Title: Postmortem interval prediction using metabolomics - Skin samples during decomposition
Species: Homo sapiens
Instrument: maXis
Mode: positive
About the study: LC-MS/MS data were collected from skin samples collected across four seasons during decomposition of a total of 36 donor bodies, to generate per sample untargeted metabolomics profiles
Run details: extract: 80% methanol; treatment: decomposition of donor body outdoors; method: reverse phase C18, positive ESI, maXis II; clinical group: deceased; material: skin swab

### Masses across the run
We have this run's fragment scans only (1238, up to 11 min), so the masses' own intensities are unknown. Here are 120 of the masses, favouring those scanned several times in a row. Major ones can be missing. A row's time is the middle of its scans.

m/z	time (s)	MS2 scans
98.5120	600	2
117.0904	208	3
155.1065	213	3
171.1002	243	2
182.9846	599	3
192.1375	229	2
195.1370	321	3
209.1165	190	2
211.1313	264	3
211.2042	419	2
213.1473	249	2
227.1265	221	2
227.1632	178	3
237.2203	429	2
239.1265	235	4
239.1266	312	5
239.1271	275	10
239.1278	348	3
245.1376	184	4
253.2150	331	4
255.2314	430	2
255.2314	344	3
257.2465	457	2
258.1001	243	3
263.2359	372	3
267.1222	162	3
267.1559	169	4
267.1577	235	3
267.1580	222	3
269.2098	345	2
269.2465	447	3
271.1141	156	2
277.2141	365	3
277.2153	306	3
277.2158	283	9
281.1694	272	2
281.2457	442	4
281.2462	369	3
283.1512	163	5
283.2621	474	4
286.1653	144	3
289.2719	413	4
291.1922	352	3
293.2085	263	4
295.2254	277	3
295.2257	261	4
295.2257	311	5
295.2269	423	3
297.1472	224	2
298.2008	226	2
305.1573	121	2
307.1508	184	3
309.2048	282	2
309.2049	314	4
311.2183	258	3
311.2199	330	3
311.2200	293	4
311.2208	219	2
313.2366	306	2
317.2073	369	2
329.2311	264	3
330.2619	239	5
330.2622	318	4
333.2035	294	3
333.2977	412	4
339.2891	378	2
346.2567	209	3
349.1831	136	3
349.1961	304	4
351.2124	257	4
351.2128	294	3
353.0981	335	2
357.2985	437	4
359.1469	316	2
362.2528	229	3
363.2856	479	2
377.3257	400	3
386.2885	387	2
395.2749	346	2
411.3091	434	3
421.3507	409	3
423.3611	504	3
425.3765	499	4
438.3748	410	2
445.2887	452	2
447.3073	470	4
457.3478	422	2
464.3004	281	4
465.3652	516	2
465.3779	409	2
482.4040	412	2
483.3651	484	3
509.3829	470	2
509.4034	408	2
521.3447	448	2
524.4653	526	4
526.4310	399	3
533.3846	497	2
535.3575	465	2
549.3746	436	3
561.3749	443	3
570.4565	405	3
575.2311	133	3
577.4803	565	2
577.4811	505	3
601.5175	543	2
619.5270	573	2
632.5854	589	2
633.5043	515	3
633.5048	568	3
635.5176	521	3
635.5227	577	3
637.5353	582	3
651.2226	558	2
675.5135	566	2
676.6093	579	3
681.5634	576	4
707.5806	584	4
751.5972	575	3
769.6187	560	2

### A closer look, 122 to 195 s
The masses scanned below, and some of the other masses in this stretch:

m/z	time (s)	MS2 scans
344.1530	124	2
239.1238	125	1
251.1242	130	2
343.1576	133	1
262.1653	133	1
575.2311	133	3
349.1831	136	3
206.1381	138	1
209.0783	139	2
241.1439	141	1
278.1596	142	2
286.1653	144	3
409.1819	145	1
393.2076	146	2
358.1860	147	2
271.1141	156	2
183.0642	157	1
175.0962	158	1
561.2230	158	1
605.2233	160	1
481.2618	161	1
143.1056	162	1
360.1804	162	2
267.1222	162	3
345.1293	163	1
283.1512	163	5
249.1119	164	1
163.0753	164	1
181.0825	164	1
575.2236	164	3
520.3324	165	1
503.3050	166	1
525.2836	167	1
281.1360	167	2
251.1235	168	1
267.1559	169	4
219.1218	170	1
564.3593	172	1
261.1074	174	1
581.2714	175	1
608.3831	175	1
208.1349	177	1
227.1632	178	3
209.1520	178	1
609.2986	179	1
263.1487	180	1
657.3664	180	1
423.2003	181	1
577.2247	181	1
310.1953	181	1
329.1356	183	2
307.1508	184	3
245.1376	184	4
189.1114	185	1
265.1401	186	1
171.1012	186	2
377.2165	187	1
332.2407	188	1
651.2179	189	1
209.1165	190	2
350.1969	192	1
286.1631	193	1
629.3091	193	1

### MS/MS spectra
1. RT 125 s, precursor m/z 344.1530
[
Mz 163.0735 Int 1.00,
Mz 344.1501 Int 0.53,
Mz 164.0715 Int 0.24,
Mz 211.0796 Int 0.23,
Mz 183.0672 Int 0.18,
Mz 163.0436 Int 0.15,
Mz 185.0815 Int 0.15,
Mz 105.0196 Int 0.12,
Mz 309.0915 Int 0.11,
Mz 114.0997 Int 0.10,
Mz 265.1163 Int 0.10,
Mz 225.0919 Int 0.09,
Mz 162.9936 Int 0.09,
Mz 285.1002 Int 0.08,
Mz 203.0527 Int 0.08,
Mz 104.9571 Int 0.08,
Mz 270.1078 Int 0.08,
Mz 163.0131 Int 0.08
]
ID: Tentative composition C20H23O5+. What was isolated is the M+1 isotope of that ion.

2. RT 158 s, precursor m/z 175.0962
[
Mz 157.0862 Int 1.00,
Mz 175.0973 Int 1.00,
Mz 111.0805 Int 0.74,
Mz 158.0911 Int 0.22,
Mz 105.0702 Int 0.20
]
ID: Ion C8H15O4+, likely [M+H]+ of C8H14O4; structure open. Estimated probability 0.98.
Peaks: 175.0973: C8H15O4+ (precursor); 157.0862: C8H13O3+; 111.0805: C7H11O+
Chance of each structure for C8H14O4 [M+H]+: Suberic acid, O=C(O)CCCCCCC(=O)O: 0.16; none of these: 0.84

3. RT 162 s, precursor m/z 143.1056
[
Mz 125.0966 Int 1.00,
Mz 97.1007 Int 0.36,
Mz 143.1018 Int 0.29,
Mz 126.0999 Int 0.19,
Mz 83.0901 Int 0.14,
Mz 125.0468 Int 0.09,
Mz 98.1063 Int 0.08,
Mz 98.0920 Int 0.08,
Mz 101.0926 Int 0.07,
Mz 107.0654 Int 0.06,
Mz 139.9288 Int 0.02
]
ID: Ion C8H15O2+, likely [M+H]+ of C8H14O2; structure open. This scan alone may not settle the call. Estimated probability 0.92.
Peaks: 125.0966: C8H13O+; 97.1007: C7H13+
Chance of each structure for C8H14O2 [M+H]+: CCCC1CCCC(=O)O1: 0.34; gamma-Octanolactone, CCCCC1CCC(=O)O1: 0.11; none of these: 0.55

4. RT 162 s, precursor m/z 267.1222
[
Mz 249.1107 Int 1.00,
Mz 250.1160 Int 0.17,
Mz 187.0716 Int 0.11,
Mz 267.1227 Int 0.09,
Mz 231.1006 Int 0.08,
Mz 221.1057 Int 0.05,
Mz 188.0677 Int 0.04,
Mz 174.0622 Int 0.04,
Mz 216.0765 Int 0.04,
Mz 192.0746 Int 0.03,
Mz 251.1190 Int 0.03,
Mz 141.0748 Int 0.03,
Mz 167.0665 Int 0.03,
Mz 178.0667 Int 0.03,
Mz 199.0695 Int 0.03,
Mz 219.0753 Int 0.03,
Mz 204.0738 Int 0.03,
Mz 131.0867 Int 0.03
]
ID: Tentative composition C14H19O5+. This scan alone may not settle the call. Estimated probability 0.79.
Peaks: 267.1227: C14H19O5+ (precursor); 249.1107: C14H17O4+; 231.1006: C14H15O3+

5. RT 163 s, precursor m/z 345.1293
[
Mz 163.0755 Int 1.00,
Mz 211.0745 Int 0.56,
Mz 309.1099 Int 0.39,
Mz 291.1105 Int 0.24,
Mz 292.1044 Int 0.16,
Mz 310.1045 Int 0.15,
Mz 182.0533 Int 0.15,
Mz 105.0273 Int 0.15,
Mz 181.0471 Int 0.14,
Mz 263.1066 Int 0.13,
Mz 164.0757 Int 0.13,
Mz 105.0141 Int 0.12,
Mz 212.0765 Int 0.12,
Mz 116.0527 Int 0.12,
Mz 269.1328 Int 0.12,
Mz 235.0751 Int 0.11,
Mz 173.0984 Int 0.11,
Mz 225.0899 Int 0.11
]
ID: Tentative composition C19H21O6+. This scan alone may not settle the call.

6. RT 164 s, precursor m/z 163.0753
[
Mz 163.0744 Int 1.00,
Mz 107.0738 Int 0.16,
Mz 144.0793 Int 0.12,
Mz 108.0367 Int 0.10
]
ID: Tentative composition C10H11O2+. This scan alone may not settle the call.

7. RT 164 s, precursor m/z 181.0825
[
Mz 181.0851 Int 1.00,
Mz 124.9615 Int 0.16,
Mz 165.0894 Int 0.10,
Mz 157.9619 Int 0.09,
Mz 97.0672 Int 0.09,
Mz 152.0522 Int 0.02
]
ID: Composition C8H14NaO3+; not identified further. Another ion of the same compound would help confirm this.

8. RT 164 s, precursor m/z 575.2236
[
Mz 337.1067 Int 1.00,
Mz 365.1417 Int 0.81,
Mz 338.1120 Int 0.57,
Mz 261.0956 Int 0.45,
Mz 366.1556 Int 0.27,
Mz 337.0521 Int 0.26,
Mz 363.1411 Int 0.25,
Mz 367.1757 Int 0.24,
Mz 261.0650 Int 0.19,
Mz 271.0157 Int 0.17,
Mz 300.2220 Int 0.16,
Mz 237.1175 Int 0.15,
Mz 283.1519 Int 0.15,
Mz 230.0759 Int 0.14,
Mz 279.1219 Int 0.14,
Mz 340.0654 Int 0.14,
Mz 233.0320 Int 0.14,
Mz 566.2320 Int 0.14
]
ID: Ion C31H36NaO9+, likely [M+Na]+ of C31H36O9; structure open. This scan alone may not settle the call. Estimated probability 0.74.
Peaks: 365.1417: C22H21O5+; 233.0320: C8H9O8+

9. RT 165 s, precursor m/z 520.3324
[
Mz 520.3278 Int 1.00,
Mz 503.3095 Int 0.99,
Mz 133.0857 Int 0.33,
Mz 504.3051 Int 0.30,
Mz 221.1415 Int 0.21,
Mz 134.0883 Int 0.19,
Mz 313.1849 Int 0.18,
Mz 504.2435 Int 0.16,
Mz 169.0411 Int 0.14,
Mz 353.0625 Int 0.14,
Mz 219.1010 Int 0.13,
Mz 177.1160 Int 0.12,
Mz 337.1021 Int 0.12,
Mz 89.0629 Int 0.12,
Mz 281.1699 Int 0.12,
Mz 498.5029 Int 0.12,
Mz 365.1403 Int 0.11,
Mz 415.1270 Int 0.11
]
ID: Tentative composition C22H50NO12+. Estimated probability 0.58.
Peaks: 520.3278: C22H50NO12+ (precursor); 504.3051: C21H46NO12+; 503.3095: C22H47O12+; 313.1849: C13H29O8+; 219.1010: C13H15O3+; 133.0857: C6H13O3+

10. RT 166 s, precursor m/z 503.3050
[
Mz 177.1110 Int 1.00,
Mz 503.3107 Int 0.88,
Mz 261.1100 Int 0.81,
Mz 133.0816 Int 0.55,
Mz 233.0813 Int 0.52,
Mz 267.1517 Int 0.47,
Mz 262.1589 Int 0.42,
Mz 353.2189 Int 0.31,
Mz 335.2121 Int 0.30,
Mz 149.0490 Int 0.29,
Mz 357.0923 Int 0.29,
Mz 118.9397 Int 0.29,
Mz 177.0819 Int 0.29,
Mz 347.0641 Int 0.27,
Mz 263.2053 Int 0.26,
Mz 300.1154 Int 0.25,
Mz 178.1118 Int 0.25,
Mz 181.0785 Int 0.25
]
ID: Composition C22H47O12+; not identified further. This scan alone may not settle the call. Some main peaks are unassigned, so the spectrum may be mixed.

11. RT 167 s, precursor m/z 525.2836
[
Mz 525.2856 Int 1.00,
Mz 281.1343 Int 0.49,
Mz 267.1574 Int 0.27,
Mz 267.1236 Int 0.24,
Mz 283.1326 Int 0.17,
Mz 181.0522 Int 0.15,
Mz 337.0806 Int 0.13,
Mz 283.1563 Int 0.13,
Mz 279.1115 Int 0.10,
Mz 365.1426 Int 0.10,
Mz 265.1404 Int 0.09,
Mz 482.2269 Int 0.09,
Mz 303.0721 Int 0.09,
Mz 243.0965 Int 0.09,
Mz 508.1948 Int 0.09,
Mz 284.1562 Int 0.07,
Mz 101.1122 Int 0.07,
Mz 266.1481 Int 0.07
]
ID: Tentative composition C22H46NaO12+. Another ion of the same compound would help confirm this.

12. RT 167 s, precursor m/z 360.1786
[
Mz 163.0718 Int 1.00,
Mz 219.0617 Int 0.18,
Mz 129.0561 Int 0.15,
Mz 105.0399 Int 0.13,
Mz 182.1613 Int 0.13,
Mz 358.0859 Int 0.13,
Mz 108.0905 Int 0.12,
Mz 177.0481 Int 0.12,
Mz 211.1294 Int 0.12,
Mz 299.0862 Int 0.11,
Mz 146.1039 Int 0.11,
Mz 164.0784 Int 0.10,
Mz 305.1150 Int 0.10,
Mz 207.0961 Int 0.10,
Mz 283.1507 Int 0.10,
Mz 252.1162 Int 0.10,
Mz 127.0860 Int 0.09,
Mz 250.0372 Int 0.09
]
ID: Tentative composition C20H26NO5+. This scan alone may not settle the call. Some main peaks are unassigned, so the spectrum may be mixed.

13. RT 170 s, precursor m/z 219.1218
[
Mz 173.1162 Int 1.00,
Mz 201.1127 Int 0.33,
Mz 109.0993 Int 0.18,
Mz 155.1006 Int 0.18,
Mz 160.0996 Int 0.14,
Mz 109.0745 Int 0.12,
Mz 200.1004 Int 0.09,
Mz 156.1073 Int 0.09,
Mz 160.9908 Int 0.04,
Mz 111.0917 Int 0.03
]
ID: Tentative composition C10H19O5+. This scan alone may not settle the call. Estimated probability 0.79.
Peaks: 201.1127: C10H17O4+; 173.1162: C9H17O3+

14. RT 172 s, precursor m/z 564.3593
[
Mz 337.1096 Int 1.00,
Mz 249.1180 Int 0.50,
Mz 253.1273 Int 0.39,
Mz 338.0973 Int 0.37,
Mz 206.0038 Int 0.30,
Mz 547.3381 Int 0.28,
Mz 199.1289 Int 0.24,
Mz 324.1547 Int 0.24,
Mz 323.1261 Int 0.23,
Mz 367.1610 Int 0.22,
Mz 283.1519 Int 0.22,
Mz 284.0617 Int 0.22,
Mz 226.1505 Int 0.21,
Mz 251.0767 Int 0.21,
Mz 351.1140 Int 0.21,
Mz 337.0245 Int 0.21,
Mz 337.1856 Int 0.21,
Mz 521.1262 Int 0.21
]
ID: Tentative composition C24H54NO13+. This scan alone may not settle the call. Some main peaks are unassigned, so the spectrum may be mixed.

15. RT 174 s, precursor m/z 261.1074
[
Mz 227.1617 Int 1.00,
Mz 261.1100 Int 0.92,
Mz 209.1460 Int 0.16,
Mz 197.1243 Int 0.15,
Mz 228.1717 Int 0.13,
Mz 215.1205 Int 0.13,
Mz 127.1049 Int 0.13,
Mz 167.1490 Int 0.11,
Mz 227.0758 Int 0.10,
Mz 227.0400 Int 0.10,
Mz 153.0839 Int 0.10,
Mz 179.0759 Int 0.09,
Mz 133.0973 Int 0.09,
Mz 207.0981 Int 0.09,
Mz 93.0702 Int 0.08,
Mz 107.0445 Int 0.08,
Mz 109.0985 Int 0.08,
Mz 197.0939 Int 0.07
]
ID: Tentative composition C13H18NaO4+. Another ion of the same compound would help confirm this. Some main peaks are unassigned, so the spectrum may be mixed.

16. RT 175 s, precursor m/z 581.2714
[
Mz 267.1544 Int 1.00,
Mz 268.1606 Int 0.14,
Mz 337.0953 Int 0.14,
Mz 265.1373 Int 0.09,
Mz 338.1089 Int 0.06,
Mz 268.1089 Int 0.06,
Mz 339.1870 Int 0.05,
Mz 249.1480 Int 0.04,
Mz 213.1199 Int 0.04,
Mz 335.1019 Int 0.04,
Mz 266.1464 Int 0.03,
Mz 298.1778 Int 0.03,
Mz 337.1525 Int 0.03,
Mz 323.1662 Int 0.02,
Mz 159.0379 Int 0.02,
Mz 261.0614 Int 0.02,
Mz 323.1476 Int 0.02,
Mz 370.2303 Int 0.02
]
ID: Tentative composition C31H42NaO9+. This scan alone may not settle the call. Estimated probability 0.72.
Peaks: 337.0953: C16H17O8+; 267.1544: C13H24NaO4+

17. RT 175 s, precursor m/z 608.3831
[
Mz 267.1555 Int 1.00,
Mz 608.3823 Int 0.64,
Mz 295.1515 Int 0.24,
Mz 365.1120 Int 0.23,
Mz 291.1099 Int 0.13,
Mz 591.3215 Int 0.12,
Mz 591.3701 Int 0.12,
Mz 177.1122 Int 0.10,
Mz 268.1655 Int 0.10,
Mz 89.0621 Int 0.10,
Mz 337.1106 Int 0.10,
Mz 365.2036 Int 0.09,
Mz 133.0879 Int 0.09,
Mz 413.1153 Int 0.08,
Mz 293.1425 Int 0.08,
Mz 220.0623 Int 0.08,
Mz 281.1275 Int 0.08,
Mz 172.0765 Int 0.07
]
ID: Composition C26H58NO14+; not identified further. This scan alone may not settle the call. Some main peaks are unassigned, so the spectrum may be mixed.

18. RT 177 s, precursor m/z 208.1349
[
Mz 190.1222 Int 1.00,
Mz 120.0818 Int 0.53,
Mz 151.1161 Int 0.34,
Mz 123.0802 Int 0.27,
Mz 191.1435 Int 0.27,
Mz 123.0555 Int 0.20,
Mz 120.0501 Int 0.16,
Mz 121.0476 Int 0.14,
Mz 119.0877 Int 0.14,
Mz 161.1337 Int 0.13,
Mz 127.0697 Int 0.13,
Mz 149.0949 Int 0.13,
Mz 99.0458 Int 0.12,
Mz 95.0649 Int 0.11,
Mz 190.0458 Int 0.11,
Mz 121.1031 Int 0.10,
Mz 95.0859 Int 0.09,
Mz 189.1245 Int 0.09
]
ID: Composition C12H18NO2+; not identified further. This scan alone may not settle the call. Estimated probability 0.96.
Peaks: 190.1222: C12H16NO+; 149.0949: C10H13O+; 123.0802: C8H11O+; 121.1031: C9H13+; 120.0818: C8H10N+; 99.0458: C5H7O2+; 95.0859: C7H11+

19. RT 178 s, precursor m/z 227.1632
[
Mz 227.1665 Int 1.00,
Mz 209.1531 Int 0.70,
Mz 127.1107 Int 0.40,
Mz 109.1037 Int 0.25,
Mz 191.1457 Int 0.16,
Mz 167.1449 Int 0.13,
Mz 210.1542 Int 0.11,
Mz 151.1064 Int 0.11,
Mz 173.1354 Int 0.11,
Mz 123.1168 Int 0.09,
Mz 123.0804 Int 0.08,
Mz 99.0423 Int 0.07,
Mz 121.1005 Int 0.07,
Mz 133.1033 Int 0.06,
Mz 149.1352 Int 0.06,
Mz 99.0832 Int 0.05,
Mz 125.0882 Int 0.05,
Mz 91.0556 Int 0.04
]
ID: Ion C13H23O3+, likely [M+H]+ of C13H22O3; structure open. Estimated probability 0.94.
Peaks: 227.1665: C13H23O3+ (precursor); 209.1531: C13H21O2+; 167.1449: C11H19O+; 127.1107: C8H15O+; 123.1168: C9H15+; 123.0804: C8H11O+; 121.1005: C9H13+; 99.0423: C5H7O2+; 91.0556: C7H7+
Chance of each structure for C13H22O3 [M+H]+: 6,6-dimethyl-2,5,10-undecanetrione, CC(=O)CCCC(C)(C)C(=O)CCC(C)=O: 0.24; none of these: 0.76

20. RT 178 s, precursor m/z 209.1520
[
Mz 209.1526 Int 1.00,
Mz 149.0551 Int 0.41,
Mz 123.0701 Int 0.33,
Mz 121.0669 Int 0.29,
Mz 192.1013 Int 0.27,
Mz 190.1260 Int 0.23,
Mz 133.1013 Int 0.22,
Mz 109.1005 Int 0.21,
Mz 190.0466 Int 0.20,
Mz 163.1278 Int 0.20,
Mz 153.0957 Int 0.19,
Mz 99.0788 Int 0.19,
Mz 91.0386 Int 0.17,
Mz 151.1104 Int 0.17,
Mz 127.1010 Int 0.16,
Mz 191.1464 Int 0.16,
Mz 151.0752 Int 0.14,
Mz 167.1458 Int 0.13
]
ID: Tentative composition C13H21O2+. This scan alone may not settle the call. Some main peaks are unassigned, so the spectrum may be mixed.

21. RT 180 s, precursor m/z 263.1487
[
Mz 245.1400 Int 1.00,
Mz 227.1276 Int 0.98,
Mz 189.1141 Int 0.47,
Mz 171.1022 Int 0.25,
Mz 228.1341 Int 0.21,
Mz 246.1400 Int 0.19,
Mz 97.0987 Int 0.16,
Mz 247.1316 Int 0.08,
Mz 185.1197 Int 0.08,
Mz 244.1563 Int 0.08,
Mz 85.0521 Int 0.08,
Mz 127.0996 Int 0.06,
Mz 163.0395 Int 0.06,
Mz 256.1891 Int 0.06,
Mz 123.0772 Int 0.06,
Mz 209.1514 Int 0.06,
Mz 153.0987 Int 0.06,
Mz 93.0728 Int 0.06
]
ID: Ion C12H23O6+, likely [M+H]+ of C12H22O6; structure open. Estimated probability 0.93. Class: Hydroxy acids and derivatives. This scan alone may not settle the call.
Peaks: 245.1400: C12H21O5+; 227.1276: C12H19O4+; 189.1141: C9H17O4+; 171.1022: C9H15O3+

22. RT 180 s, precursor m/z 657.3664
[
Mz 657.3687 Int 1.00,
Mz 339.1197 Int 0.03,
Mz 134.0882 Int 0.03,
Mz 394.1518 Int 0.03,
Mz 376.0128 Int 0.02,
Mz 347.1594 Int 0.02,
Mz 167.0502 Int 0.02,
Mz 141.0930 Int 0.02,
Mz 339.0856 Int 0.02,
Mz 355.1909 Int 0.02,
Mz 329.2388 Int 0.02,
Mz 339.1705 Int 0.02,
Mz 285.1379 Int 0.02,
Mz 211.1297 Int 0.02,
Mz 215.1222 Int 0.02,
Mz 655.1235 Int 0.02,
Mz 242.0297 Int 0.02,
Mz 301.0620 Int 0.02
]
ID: Tentative composition C28H58NaO15+. Another ion of the same compound would help confirm this.

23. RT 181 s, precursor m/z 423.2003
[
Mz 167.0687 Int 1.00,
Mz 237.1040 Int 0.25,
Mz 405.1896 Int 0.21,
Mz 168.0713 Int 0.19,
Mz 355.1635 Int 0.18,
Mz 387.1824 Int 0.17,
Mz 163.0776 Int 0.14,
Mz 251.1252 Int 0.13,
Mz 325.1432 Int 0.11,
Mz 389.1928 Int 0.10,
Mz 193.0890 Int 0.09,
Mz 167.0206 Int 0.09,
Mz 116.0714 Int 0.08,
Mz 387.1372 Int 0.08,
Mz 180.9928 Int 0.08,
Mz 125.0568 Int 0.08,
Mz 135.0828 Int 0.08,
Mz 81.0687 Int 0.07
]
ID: Tentative composition C22H31O8+. Another ion of the same compound would help confirm this. Estimated probability 0.67.
Peaks: 405.1896: C22H29O7+; 387.1824: C22H27O6+; 325.1432: C20H21O4+; 251.1252: C14H19O4+; 167.0687: C9H11O3+; 167.0206: C4H7O7+; 81.0687: C6H9+

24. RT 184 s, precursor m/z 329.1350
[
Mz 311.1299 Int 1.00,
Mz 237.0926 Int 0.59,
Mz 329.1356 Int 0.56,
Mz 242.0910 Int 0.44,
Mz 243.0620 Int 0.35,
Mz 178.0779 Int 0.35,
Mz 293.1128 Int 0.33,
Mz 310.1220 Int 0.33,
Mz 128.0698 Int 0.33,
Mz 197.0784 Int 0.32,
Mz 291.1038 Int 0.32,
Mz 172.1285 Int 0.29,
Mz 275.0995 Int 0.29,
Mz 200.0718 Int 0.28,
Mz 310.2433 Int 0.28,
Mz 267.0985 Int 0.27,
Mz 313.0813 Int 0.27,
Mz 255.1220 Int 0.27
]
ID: Tentative composition C19H21O5+. This scan alone may not settle the call. Some main peaks are unassigned, so the spectrum may be mixed.

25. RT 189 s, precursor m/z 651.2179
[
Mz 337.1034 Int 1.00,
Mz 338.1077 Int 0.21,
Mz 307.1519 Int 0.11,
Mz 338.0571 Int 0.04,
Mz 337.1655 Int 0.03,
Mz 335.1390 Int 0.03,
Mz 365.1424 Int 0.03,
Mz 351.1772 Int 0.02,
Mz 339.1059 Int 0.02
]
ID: Composition C36H36NaO10+; not identified further. Estimated probability 0.98.

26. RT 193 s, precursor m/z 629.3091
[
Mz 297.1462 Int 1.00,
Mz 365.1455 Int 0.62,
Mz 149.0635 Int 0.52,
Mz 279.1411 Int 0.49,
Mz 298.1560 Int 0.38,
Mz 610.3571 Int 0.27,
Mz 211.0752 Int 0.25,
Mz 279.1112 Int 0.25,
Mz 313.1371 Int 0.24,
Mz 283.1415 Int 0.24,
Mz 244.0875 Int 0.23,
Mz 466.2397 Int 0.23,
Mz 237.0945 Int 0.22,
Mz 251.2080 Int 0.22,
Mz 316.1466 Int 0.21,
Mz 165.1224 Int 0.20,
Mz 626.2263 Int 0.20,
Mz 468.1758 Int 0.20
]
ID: Tentative composition C38H45O8+. Another ion of the same compound would help confirm this. Estimated probability 0.90.
Peaks: 297.1462: C19H21O3+; 283.1415: C11H23O8+; 237.0945: C9H17O7+; 211.0752: C14H11O2+

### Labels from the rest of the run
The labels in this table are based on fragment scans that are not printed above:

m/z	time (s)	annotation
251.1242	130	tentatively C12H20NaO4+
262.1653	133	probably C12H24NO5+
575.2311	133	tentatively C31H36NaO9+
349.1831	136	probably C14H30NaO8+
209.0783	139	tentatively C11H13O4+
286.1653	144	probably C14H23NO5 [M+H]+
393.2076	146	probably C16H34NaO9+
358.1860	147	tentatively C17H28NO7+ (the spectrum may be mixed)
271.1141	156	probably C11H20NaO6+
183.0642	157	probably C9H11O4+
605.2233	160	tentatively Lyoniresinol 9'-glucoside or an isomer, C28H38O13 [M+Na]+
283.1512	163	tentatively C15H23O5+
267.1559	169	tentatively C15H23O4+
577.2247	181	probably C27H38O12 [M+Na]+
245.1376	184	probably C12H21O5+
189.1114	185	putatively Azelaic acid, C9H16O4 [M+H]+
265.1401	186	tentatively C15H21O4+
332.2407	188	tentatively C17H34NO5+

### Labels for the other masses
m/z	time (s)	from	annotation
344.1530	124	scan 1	perhaps an isotope peak of C20H23O5+
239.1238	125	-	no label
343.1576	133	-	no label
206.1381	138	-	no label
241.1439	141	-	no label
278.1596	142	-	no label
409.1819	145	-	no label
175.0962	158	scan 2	probably C8H14O4 [M+H]+
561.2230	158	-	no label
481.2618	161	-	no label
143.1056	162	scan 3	probably C8H14O2 [M+H]+
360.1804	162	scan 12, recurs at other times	tentatively C20H26NO5+ (the spectrum may be mixed) (perhaps background, or a peak's tail)
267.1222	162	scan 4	tentatively C14H19O5+
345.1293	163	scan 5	tentatively C19H21O6+
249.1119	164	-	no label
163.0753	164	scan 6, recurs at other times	tentatively C10H11O2+ (perhaps background, or a peak's tail)
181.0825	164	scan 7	probably C8H14NaO3+
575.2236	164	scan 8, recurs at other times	probably C31H36O9 [M+Na]+ (perhaps background, or a peak's tail)
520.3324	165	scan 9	tentatively C22H50NO12+
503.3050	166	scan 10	probably C22H47O12+ (the spectrum may be mixed)
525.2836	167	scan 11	tentatively C22H46NaO12+
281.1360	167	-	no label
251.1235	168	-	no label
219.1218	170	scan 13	tentatively C10H19O5+
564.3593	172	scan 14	tentatively C24H54NO13+ (the spectrum may be mixed)
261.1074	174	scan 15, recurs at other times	tentatively C13H18NaO4+ (the spectrum may be mixed) (perhaps background, or a peak's tail)
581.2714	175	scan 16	tentatively C31H42NaO9+
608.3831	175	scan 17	probably C26H58NO14+ (the spectrum may be mixed)
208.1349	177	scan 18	probably C12H18NO2+
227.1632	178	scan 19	probably C13H22O3 [M+H]+
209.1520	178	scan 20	tentatively C13H21O2+ (the spectrum may be mixed)
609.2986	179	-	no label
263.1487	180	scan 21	probably C12H22O6 [M+H]+
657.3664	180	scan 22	tentatively C28H58NaO15+
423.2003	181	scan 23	tentatively C22H31O8+
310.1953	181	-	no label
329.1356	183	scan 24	tentatively C19H21O5+ (the spectrum may be mixed)
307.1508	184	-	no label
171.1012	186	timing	probably [M+H-H2O]+ of the molecule that gives 189.1114 (putatively Azelaic acid)
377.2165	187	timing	probably [2M+H]+ of the molecule that gives 189.1114 (putatively Azelaic acid)
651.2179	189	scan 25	C36H36NaO10+
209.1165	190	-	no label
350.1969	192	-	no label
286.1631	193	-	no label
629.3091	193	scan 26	tentatively C38H45O8+

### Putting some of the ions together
- At 185 s, 3 masses probably come from one molecule, putatively Azelaic acid (C9H16O4): 189.1114 [M+H]+, 171.1012 [M+H-H2O]+ and 377.2165 [2M+H]+.